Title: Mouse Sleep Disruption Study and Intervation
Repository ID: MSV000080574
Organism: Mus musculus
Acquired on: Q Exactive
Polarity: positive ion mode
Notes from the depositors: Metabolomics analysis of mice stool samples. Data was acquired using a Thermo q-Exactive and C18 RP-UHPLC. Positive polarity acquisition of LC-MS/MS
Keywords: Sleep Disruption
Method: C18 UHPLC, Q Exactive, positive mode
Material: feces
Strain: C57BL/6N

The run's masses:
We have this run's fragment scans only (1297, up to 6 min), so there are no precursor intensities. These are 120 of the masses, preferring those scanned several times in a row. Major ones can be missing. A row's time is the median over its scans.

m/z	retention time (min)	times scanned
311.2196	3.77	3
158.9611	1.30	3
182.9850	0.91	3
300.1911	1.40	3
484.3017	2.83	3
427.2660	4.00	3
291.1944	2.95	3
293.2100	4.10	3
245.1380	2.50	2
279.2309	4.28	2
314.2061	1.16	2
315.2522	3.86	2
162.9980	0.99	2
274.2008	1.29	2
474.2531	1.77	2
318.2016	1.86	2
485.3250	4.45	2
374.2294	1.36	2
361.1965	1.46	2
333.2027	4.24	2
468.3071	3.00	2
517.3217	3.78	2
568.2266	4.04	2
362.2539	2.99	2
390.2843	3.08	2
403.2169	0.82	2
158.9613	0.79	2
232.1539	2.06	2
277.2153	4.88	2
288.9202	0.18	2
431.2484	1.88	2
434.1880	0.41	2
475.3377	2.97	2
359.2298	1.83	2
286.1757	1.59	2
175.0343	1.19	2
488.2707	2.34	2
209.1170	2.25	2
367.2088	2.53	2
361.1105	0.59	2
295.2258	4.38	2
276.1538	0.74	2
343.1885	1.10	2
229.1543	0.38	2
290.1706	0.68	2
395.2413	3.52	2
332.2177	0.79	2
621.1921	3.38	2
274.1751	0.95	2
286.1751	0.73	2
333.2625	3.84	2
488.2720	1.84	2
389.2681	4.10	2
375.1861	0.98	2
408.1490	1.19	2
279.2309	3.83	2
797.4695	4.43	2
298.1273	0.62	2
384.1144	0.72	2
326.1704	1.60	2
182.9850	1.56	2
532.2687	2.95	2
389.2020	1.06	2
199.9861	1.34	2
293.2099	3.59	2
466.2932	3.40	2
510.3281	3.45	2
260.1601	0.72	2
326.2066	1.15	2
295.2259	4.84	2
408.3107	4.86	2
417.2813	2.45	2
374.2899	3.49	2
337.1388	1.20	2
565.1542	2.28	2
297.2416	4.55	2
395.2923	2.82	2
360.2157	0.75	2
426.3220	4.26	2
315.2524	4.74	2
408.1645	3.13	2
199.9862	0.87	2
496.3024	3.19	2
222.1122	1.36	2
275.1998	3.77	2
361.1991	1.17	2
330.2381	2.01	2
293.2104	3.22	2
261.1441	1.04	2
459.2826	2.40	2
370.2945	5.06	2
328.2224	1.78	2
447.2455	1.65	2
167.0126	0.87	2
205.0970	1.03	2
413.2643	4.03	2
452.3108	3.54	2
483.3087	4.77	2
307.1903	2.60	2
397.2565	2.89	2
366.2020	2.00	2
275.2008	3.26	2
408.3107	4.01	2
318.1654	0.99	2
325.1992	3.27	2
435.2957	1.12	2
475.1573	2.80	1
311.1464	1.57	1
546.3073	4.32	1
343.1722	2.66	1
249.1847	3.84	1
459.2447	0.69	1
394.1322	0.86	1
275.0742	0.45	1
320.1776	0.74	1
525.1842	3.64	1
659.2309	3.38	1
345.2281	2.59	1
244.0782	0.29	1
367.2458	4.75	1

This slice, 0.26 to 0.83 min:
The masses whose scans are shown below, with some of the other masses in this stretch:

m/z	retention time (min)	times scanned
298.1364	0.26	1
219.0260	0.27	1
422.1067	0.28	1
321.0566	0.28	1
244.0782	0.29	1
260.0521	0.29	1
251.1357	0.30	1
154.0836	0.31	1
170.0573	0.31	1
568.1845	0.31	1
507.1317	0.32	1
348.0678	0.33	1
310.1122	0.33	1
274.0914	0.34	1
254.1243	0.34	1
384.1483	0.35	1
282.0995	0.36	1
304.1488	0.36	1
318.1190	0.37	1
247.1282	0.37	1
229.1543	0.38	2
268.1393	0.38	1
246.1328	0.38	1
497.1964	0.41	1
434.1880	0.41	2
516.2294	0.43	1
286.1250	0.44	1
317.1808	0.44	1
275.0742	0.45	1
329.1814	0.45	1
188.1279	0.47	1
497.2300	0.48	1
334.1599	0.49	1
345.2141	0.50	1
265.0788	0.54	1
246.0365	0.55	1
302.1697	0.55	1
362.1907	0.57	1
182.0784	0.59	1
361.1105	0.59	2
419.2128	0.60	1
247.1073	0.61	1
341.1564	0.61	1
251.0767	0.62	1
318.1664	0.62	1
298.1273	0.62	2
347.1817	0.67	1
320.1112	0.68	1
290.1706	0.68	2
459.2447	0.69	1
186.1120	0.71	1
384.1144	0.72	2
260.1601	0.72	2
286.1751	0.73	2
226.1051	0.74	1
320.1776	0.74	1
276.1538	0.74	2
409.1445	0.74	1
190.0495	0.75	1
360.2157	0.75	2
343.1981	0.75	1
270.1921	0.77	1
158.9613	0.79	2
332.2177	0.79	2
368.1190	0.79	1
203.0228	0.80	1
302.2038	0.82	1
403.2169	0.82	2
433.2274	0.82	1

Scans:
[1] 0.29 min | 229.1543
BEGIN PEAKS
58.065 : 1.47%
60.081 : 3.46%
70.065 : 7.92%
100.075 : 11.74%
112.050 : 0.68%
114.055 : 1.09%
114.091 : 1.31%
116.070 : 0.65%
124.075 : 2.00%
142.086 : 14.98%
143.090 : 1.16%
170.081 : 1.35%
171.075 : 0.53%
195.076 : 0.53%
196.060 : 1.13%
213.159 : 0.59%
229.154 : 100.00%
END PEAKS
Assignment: [M]+ of C11H21N2O3; best candidate, uncertain: Tmap, CC(C(=O)N1CCCC1C(=O)[O-])[N+](C)(C)C. Estimated probability 0.69. Class: Carboxylic acids and derivatives.
Possible structures for C11H20N2O3 [M]+ (probability): Tmap, CC(C(=O)N1CCCC1C(=O)[O-])[N+](C)(C)C (0.69); none of these (0.31)
Assigned peaks: 58.065 C3H8N+; 60.081 C3H10N+; 70.065 C4H8N+; 100.075 C5H10NO+; 114.055 C5H8NO2+; 114.091 C6H12NO+; 116.070 C5H10NO2+; 124.075 C7H10NO+; 142.086 C7H12NO2+; 170.081 C8H12NO3+; 229.154 precursor

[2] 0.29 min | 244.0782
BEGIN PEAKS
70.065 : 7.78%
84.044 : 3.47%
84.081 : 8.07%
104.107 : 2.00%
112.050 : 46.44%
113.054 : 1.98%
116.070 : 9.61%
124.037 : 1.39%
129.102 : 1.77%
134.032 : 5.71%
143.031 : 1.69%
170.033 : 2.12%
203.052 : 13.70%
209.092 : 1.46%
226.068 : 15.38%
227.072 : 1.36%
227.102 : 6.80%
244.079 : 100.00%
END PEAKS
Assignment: Ion formula C8H15NNaO6+; adduct and structure open. Estimated probability 1.00. Class: Organooxygen compounds. May be an in-source fragment.
Assigned peaks: 70.065 C4H8N+; 84.044 C4H6NO+; 84.081 C5H10N+; 104.107 C5H14NO+; 116.070 C5H10NO2+; 203.052 C6H12NaO6+; 226.068 C8H13NNaO5+; 244.079 precursor

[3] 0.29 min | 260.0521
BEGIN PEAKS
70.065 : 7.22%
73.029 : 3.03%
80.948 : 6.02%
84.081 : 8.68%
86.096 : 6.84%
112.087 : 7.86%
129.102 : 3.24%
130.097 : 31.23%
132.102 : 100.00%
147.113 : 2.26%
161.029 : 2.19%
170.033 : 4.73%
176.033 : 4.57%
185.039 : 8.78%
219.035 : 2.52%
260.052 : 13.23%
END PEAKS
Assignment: Formula candidates: C9H14N3O2S2+, score 0.30. Fragments with one fitting formula: 70.065 C4H8N+.

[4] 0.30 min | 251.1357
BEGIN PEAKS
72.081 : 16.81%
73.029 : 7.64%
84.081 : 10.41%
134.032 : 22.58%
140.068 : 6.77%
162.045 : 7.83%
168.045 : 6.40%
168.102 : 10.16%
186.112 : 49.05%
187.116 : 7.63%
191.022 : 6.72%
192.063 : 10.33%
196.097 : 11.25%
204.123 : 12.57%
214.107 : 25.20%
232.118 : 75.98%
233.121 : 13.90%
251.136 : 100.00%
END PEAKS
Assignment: Tentative composition C11H20N2NaO3+. This ion alone may not settle the call. Estimated probability 0.84.
Assigned peaks: 72.081 C4H10N+; 73.029 C3H5O2+; 84.081 C5H10N+; 140.068 C5H11NNaO2+; 168.102 C9H14NO2+; 186.112 C9H16NO3+; 192.063 C8H11NNaO3+; 196.097 C10H14NO3+; 251.136 precursor

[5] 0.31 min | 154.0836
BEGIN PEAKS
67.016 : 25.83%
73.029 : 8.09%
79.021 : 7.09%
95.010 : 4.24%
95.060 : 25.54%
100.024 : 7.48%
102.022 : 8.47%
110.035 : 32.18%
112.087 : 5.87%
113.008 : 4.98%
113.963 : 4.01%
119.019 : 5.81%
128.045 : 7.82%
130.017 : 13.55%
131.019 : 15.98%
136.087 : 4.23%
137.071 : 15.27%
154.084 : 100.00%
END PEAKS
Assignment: Tentative composition C6H13NNaO2+. The call may need more than this one scan.

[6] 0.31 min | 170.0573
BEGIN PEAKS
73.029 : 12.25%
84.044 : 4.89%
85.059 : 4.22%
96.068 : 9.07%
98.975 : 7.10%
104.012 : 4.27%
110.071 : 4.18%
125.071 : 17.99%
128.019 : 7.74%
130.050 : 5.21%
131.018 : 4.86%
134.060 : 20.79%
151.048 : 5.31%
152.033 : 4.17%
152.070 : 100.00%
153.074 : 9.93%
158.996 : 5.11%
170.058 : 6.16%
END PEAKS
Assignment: Fragments with one fitting formula: 73.029 C3H5O2+.

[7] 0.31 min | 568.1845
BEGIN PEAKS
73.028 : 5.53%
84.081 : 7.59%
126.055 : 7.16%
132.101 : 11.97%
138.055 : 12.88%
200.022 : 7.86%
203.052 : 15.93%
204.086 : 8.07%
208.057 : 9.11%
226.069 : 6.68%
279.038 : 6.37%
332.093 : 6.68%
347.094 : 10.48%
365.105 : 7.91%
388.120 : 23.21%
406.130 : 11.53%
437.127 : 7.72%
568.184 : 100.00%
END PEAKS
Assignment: C20H35NNaO16+; most likely C20H35NO16 as [M+Na]+. No structure assigned. Estimated probability 0.95.
Assigned peaks: 73.028 C3H5O2+; 84.081 C5H10N+; 126.055 C6H8NO2+; 132.101 C6H14NO2+; 138.055 C7H8NO2+; 203.052 C6H12NaO6+; 204.086 C8H14NO5+; 208.057 C8H11NNaO4+; 226.069 C8H13NNaO5+; 279.038 C12H9NO7+•; 332.093 C11H19NNaO9+; 347.094 C12H20NaO10+; 365.105 C12H22NaO11+; 388.120 C14H23NNaO10+; 406.130 C14H25NNaO11+; 568.184 precursor

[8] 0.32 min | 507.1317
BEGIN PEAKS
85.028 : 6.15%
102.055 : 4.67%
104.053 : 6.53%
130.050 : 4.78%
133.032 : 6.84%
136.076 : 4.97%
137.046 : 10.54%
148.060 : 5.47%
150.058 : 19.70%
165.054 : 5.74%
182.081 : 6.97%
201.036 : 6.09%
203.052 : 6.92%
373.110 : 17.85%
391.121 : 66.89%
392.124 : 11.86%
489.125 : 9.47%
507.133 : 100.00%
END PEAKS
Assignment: Fragments with one fitting formula: 130.050 C5H8NO3+, 102.055 C4H8NO2+, 85.028 C4H5O2+.

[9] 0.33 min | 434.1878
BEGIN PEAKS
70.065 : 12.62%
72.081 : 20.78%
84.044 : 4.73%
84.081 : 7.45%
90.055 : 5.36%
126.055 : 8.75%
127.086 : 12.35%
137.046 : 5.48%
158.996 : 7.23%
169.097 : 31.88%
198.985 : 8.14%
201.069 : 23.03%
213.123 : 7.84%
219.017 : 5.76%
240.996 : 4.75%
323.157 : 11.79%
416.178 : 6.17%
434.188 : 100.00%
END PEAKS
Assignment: C17H32N5O4S2+; most likely C17H31N5O4S2 as [M+H]+. No structure assigned. This scan alone may not settle the call. Estimated probability 0.78.
Assigned peaks: 70.065 C4H8N+; 72.081 C4H10N+; 84.044 C4H6NO+; 84.081 C5H10N+; 90.055 C3H8NO2+; 126.055 C6H8NO2+; 127.086 C6H11N2O+; 169.097 C8H13N2O2+; 213.123 C10H17N2O3+; 323.157 C12H27N4O2S2+; 416.178 C17H30N5O3S2+; 434.188 precursor

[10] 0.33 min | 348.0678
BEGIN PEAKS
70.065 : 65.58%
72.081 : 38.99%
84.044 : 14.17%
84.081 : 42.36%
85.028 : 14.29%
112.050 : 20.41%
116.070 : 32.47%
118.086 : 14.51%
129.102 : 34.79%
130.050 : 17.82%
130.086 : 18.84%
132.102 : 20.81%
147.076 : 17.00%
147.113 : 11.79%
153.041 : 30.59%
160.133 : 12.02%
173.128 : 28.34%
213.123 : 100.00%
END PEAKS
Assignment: Formula candidates: C12H18N3O5S2+, score 0.26. Fragments with one fitting formula: 130.050 C5H8NO3+, 118.086 C5H12NO2+, 116.070 C5H10NO2+, 85.028 C4H5O2+, 84.081 C5H10N+, 84.044 C4H6NO+, 72.081 C4H10N+, 70.065 C4H8N+.

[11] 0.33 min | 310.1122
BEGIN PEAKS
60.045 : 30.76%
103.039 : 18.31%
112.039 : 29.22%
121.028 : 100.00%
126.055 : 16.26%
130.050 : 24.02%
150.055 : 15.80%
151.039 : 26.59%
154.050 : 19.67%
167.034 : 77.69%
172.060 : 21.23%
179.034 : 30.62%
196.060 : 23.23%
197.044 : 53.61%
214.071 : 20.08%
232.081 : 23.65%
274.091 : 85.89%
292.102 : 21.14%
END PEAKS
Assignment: Neutral formula C11H19NO9 ([M+H]+); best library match N-acetylneuraminate, SMILES CC(O)=NC1C(O)CC(O)(C(=O)O)OC1C(O)C(O)CO. The isomer Aceneuramic acid (CC(=O)NC(C(O)CC(=O)C(=O)O)C(O)C(O)C(O)CO) fits about as well. Belongs to Organooxygen compounds.
Assigned peaks: 60.045 C2H6NO+; 103.039 C4H7O3+; 112.039 C5H6NO2+; 121.028 C7H5O2+; 126.055 C6H8NO2+; 130.050 C5H8NO3+; 150.055 C8H8NO2+; 151.039 C8H7O3+; 154.050 C7H8NO3+; 167.034 C8H7O4+; 172.060 C7H10NO4+; 179.034 C9H7O4+; 196.060 C9H10NO4+; 197.044 C9H9O5+; 214.071 C9H12NO5+; 232.081 C9H14NO6+; 274.091 C11H16NO7+; 292.102 C11H18NO8+

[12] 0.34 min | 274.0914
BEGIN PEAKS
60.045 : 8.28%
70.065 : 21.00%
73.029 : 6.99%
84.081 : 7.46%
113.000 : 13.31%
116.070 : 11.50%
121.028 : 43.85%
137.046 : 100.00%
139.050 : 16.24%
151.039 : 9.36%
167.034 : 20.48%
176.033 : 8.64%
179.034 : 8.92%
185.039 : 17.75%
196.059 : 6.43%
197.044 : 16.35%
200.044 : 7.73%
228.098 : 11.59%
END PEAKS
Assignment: Appears at about the same time as scan 11, and together they fit one molecule, C11H19NO9, as [M+H]+ there and [M+H-2H2O]+ here. The ion is then C11H16NO7+.

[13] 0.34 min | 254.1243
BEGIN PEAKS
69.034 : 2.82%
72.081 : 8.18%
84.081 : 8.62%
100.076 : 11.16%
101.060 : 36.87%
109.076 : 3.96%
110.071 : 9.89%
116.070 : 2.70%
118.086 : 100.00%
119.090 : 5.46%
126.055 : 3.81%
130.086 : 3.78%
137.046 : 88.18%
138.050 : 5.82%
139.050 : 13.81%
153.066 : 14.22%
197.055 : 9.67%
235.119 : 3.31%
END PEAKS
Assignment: Fragments with one fitting formula: 118.086 C5H12NO2+, 84.081 C5H10N+, 72.081 C4H10N+.

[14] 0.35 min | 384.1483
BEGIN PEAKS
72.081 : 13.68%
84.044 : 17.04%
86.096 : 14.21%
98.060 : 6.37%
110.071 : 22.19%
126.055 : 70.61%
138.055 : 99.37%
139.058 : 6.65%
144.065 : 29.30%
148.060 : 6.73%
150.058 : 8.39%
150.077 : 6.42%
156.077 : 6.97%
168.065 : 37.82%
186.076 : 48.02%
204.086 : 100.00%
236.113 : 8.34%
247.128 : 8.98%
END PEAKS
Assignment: Gal.beta.1-4GlcNAc, CC(=O)NC1C(O)OC(CO)C(OC2OC(CO)C(O)C(O)C2O)C1O or a close isomer (C14H25NO11, [M+H]+). Estimated probability 0.96. Class: Organooxygen compounds.
Possible structures for C14H25NO11 [M+H]+ (probability): Gal.beta.1-4GlcNAc, CC(=O)NC1C(O)OC(CO)C(OC2OC(CO)C(O)C(O)C2O)C1O (0.27); Glycan Lacto-N-biose, CC(=O)NC1C(O)OC(CO)C(O)C1OC1OC(CO)C(O)C(O)C1O (0.14); beta-Galp-(1->6)-GlcNAcp, CC(=O)NC1C(O)OC(COC2OC(CO)C(O)C(O)C2O)C(O)C1O (0.07); beta-GalpNAc-(1->2)-Galp, CC(=O)NC1C(OC2C(O)OC(CO)C(O)C2O)OC(CO)C(O)C1O (0.03); none of these (0.49)
Assigned peaks: 72.081 C4H10N+; 84.044 C4H6NO+; 86.096 C5H12N+; 98.060 C5H8NO+; 126.055 C6H8NO2+; 138.055 C7H8NO2+; 144.065 C6H10NO3+; 148.060 C5H10NO4+; 150.077 C5H12NO4+; 168.065 C8H10NO3+; 186.076 C8H12NO4+; 204.086 C8H14NO5+; 236.113 C9H18NO6+

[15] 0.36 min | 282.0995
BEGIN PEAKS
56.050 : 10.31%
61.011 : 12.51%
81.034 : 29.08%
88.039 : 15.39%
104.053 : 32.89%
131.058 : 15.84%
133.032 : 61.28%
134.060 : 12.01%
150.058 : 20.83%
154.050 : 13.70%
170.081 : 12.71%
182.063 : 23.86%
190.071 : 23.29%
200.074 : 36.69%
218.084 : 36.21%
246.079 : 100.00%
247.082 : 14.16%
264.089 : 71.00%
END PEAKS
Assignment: C10H20NO6S+; most likely C10H19NO6S as [M+H]+. No structure assigned. Estimated probability 0.86.
Possible structures for C10H19NO6S [M+H]+ (probability): CSCCC(NCC(=O)C(O)C(O)CO)C(=O)O (0.12); none of these (0.88)
Assigned peaks: 56.050 C3H6N+; 61.011 C2H5S+; 81.034 C5H5O+; 88.039 C3H6NO2+; 104.053 C4H10NS+; 133.032 C5H9O2S+; 134.060 C8H8NO+; 150.058 C5H12NO2S+; 154.050 C7H8NO3+; 170.081 C8H12NO3+; 182.063 C9H12NOS+; 190.071 C7H12NO5+; 200.074 C9H14NO2S+; 218.084 C9H16NO3S+; 246.079 C10H16NO4S+; 264.089 C10H18NO5S+

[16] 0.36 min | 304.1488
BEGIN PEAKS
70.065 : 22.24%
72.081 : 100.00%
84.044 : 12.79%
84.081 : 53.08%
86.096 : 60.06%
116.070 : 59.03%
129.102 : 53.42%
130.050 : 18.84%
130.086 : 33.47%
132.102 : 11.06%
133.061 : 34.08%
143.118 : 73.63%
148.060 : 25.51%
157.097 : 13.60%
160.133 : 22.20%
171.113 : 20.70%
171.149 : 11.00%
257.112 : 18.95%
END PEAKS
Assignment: [M+H]+ of C12H21N3O6; a weak lead is Val-Gly-Glu, CC(C)C(N)C(=O)NCC(=O)NC(CCC(=O)O)C(=O)O or something close to it. Estimated probability 0.52.
Possible structures for C12H21N3O6 [M+H]+ (probability): Val-Gly-Glu, CC(C)C(N)C(=O)NCC(=O)NC(CCC(=O)O)C(=O)O (0.43); Gly-Val-Glu, CC(C)C(NC(=O)CN)C(=O)NC(CCC(=O)O)C(=O)O (0.03); none of these (0.54)
Assigned peaks: 70.065 C4H8N+; 72.081 C4H10N+; 84.044 C4H6NO+; 84.081 C5H10N+; 86.096 C5H12N+; 116.070 C5H10NO2+; 129.102 C6H13N2O+; 130.050 C5H8NO3+; 130.086 C6H12NO2+; 132.102 C6H14NO2+; 133.061 C4H9N2O3+; 143.118 C7H15N2O+; 148.060 C5H10NO4+; 157.097 C7H13N2O2+; 160.133 C8H18NO2+; 171.113 C8H15N2O2+; 171.149 C9H19N2O+; 257.112 C11H17N2O5+

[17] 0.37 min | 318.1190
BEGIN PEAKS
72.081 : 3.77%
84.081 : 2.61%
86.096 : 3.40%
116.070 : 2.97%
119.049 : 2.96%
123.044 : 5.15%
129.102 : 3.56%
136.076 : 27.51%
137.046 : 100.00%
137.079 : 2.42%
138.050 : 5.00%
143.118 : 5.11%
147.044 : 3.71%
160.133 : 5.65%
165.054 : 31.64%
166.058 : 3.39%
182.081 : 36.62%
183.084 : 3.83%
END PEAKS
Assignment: No confident match or formula.

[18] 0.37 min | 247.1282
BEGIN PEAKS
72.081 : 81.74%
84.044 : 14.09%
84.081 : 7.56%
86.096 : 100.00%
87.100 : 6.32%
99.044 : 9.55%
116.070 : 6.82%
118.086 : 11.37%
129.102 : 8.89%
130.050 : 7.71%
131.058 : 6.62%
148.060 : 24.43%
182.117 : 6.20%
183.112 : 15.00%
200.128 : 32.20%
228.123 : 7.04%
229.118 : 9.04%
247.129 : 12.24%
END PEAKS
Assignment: [M+H]+ of C10H18N2O5; a weak lead is aspartylleucine, CC(C)CC(NC(=O)C(N)CC(=O)O)C(=O)O or something close to it. Estimated probability 0.57. Class: Carboxylic acids and derivatives.
Assigned peaks: 72.081 C4H10N+; 84.044 C4H6NO+; 84.081 C5H10N+; 86.096 C5H12N+; 99.044 C5H7O2+; 116.070 C5H10NO2+; 118.086 C5H12NO2+; 129.102 C6H13N2O+; 130.050 C5H8NO3+; 148.060 C5H10NO4+; 183.112 C9H15N2O2+; 229.118 C10H17N2O4+; 247.129 precursor

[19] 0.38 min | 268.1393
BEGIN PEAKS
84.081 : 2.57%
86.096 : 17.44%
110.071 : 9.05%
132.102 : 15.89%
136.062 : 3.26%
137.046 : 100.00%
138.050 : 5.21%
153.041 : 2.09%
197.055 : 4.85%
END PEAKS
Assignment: Tentative composition C10H22NO7+. This ion alone may not settle the call.

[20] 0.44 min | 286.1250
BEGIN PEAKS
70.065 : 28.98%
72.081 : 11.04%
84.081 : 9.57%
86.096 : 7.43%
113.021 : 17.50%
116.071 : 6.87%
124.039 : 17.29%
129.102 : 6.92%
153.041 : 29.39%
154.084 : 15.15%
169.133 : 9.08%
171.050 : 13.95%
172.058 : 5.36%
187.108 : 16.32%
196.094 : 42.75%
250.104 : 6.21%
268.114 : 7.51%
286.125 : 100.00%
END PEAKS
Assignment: Ion formula C11H21NNaO6+; adduct and structure open. This ion alone may not settle the call. Estimated probability 0.94.
Assigned peaks: 70.065 C4H8N+; 72.081 C4H10N+; 84.081 C5H10N+; 86.096 C5H12N+; 113.021 C3H6NaO3+; 116.071 C5H10NO2+; 124.039 C6H6NO2+; 154.084 C6H13NNaO2+; 172.058 C5H11NNaO4+; 196.094 C8H15NNaO3+; 268.114 C11H19NNaO5+; 286.125 precursor

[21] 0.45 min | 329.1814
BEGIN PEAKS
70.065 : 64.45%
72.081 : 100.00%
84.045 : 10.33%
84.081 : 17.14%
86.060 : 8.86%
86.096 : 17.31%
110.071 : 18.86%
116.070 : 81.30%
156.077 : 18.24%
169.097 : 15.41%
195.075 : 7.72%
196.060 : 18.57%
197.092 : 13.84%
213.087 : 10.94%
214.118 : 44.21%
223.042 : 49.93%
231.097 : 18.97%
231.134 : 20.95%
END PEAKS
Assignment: C14H25N4O5+; most likely C14H24N4O5 as [M+H]+. No structure assigned. Estimated probability 0.94.
Possible structures for C14H24N4O5 [M+H]+ (probability): Val-Asn-Pro, CC(C)C(N)C(=O)NC(CC(N)=O)C(=O)N1CCCC1C(=O)O (0.47); none of these (0.53)
Assigned peaks: 70.065 C4H8N+; 72.081 C4H10N+; 84.045 C4H6NO+; 84.081 C5H10N+; 86.060 C4H8NO+; 86.096 C5H12N+; 110.071 C5H8N3+; 116.070 C5H10NO2+; 156.077 C6H10N3O2+; 169.097 C8H13N2O2+; 195.075 C9H11N2O3+; 196.060 C9H10NO4+; 197.092 C9H13N2O3+; 213.087 C9H13N2O4+; 214.118 C9H16N3O3+; 231.097 C9H15N2O5+; 231.134 C10H19N2O4+

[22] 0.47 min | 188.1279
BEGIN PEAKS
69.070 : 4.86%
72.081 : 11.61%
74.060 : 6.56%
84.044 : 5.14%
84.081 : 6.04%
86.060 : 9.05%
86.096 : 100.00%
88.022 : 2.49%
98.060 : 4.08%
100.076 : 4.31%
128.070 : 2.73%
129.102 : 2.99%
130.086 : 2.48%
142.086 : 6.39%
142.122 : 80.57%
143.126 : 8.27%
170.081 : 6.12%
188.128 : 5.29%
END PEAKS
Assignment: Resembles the [M+H]+ spectrum of Gly-Ile (CCC(C)C(NC(=O)CN)C(=O)O, m/z 189.1234); the precursor differs by +CH -N. Likely C9H17NO3, observed as [M+H]+. The scaffold is a hypothesis.
Assigned peaks: 69.070 C5H9+; 72.081 C4H10N+; 74.060 C3H8NO+; 84.044 C4H6NO+; 84.081 C5H10N+; 86.060 C4H8NO+; 86.096 C5H12N+; 128.070 C6H10NO2+; 130.086 C6H12NO2+; 142.122 C8H16NO+; 188.128 precursor

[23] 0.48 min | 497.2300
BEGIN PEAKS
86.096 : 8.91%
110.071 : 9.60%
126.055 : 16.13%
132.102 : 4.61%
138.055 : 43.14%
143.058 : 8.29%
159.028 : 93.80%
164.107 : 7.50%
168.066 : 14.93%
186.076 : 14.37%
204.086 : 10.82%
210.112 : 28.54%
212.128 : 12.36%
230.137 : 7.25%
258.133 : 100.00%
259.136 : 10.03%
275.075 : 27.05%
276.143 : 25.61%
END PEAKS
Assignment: C20H37N2O12+; most likely C20H36N2O12 as [M+H]+. No structure assigned. Estimated probability 0.93. Class: Organooxygen compounds.
Assigned peaks: 86.096 C5H12N+; 126.055 C6H8NO2+; 132.102 C6H14NO2+; 138.055 C7H8NO2+; 159.028 C6H7O5+; 164.107 C10H14NO+; 168.066 C8H10NO3+; 186.076 C8H12NO4+; 204.086 C8H14NO5+; 210.112 C11H16NO3+; 212.128 C11H18NO3+; 230.137 C11H20NO4+; 258.133 C12H20NO5+; 275.075 C11H15O8+; 276.143 C12H22NO6+

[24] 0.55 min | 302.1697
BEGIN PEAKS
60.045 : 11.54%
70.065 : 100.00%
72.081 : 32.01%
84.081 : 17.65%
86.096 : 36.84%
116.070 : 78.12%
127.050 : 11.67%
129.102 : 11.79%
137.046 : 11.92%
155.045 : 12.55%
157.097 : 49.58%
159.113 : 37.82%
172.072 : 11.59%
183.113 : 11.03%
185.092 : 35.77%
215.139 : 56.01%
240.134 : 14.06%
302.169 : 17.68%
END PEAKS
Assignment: C13H24N3O5+; most likely C13H23N3O5 as [M+H]+. No structure assigned. Estimated probability 0.96. Class: Carboxylic acids and derivatives.
Assigned peaks: 60.045 C2H6NO+; 70.065 C4H8N+; 72.081 C4H10N+; 84.081 C5H10N+; 86.096 C5H12N+; 116.070 C5H10NO2+; 127.050 C5H7N2O2+; 129.102 C6H13N2O+; 155.045 C6H7N2O3+; 157.097 C7H13N2O2+; 159.113 C7H15N2O2+; 172.072 C6H10N3O3+; 183.113 C9H15N2O2+; 185.092 C8H13N2O3+; 215.139 C10H19N2O3+; 240.134 C11H18N3O3+; 302.169 precursor

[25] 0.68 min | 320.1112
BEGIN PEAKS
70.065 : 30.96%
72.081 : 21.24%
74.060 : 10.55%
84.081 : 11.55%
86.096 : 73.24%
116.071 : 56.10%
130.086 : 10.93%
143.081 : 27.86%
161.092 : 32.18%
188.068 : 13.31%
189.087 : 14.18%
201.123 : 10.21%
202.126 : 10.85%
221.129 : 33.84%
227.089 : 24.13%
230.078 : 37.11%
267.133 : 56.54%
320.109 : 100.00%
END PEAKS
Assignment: Tentative composition C14H19NNaO6+. This scan alone may not settle the call. Estimated probability 0.69.
Assigned peaks: 70.065 C4H8N+; 72.081 C4H10N+; 74.060 C3H8NO+; 84.081 C5H10N+; 86.096 C5H12N+; 116.071 C5H10NO2+; 130.086 C6H12NO2+; 188.068 C9H11NNaO2+; 227.089 C9H16NaO5+; 230.078 C11H13NNaO3+; 320.109 precursor

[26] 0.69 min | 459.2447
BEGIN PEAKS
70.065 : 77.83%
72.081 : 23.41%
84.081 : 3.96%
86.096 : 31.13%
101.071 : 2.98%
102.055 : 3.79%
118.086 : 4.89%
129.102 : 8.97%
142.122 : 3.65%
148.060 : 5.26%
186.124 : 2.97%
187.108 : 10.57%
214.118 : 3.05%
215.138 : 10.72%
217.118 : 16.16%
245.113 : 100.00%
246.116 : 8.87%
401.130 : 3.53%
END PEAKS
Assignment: C20H35N4O8+; most likely C20H34N4O8 as [M+H]+. No structure assigned. Estimated probability 0.91. Class: Polypeptides.
Assigned peaks: 70.065 C4H8N+; 72.081 C4H10N+; 86.096 C5H12N+; 118.086 C5H12NO2+; 129.102 C6H13N2O+; 148.060 C5H10NO4+; 187.108 C8H15N2O3+; 215.138 C10H19N2O3+; 217.118 C9H17N2O4+; 245.113 C10H17N2O5+

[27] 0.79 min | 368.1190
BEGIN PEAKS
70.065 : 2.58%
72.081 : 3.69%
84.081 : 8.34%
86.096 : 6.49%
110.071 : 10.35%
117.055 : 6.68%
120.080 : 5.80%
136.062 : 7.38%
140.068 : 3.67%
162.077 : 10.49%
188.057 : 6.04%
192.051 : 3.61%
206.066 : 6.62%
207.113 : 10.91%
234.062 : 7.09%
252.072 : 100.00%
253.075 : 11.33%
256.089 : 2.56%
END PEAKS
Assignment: C14H18N5O7+; most likely C14H17N5O7 as [M+H]+. No structure assigned. Estimated probability 0.97. Class: Purine nucleosides.
Possible structures for C14H17N5O7 [M+H]+ (probability): O=C(O)CC(Nc1ncnc2c1ncn2C1CC(O)C(CO)O1)C(=O)O (in silico) (0.21); none of these (0.79)
Assigned peaks: 84.081 C5H10N+; 86.096 C5H12N+; 110.071 C5H8N3+; 117.055 C5H9O3+; 120.080 C8H10N+; 136.062 C5H6N5+; 188.057 C8H6N5O+; 207.113 C11H15N2O2+; 252.072 C9H10N5O4+

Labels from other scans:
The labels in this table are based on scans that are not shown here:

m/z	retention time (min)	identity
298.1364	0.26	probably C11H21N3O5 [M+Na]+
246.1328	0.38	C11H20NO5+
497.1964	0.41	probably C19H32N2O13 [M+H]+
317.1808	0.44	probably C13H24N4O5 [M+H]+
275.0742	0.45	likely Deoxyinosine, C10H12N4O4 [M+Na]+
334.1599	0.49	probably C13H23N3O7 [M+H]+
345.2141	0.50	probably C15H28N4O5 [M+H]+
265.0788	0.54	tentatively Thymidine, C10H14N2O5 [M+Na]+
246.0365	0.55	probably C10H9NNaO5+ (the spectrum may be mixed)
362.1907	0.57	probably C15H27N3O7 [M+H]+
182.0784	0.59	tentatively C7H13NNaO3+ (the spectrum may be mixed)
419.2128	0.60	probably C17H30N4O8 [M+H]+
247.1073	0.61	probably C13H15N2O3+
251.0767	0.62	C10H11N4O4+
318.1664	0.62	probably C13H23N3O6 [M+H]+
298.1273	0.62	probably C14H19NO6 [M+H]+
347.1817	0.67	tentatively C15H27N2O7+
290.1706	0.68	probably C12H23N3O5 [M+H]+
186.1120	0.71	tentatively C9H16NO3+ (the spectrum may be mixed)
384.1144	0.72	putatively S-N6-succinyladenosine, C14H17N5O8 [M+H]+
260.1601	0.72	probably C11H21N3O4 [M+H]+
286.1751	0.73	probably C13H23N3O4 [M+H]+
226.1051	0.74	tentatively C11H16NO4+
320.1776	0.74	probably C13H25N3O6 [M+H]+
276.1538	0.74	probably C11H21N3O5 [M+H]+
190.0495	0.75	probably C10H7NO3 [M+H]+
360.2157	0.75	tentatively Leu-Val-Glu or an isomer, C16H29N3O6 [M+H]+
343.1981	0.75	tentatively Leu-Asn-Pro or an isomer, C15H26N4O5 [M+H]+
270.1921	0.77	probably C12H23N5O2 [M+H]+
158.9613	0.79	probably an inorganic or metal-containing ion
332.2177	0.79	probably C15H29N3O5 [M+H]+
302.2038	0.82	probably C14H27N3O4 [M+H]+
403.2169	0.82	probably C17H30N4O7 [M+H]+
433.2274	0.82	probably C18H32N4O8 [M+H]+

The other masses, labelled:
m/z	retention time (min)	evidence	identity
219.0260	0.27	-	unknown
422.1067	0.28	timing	probably [M+K]+ of the molecule that gives 384.1483 (Gal.beta.1-4GlcNAc or an isomer)
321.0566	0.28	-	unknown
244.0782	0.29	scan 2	C8H15NNaO6+
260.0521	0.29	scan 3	unknown
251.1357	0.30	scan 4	tentatively C11H20N2NaO3+
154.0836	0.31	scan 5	tentatively C6H13NNaO2+
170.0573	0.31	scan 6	unknown
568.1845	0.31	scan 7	probably C20H35NO16 [M+Na]+
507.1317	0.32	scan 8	unknown
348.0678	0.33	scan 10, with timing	probably [M+K]+ of the molecule that gives 310.1122 (putatively N-acetylneuraminate or an isomer)
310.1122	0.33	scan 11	putatively N-acetylneuraminate or an isomer, C11H19NO9 [M+H]+
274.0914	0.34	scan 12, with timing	probably [M+H-2H2O]+ of the molecule that gives 310.1122 (putatively N-acetylneuraminate or an isomer)
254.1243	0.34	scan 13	unknown
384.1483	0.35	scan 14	Gal.beta.1-4GlcNAc or an isomer, C14H25NO11 [M+H]+
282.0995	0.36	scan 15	probably C10H19NO6S [M+H]+
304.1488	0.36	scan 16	tentatively Val-Gly-Glu or an isomer, C12H21N3O6 [M+H]+
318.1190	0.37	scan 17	unknown
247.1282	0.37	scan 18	tentatively aspartylleucine or an isomer, C10H18N2O5 [M+H]+
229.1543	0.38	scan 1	tentatively Tmap, C11H21N2O3 [M]+
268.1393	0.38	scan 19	tentatively C10H22NO7+
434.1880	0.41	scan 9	probably C17H31N5O4S2 [M+H]+
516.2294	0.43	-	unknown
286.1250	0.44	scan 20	probably C11H21NNaO6+
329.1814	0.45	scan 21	probably C14H24N4O5 [M+H]+
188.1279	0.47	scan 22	probably C9H17NO3 [M+H]+
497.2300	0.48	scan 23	probably C20H36N2O12 [M+H]+
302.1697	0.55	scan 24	probably C13H23N3O5 [M+H]+
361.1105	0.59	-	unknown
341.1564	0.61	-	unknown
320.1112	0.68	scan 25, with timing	probably [M+Na]+ of the molecule that gives 298.1273 (C14H19NO6)
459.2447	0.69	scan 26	probably C20H34N4O8 [M+H]+
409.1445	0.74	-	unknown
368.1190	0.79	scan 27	probably C14H17N5O7 [M+H]+
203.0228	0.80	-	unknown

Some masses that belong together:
- At 0.33 min, 3 masses probably come from one molecule, putatively N-acetylneuraminate or an isomer (C11H19NO9): 310.1122 [M+H]+, 348.0678 [M+K]+ and 274.0914 [M+H-2H2O]+.
- At 0.35 min, 2 masses probably come from one molecule, Gal.beta.1-4GlcNAc or an isomer (C14H25NO11): 384.1483 [M+H]+ and 422.1067 [M+K]+.
- At 0.62 min, 2 masses probably come from one molecule, C14H19NO6: 298.1273 [M+H]+ and 320.1112 [M+Na]+.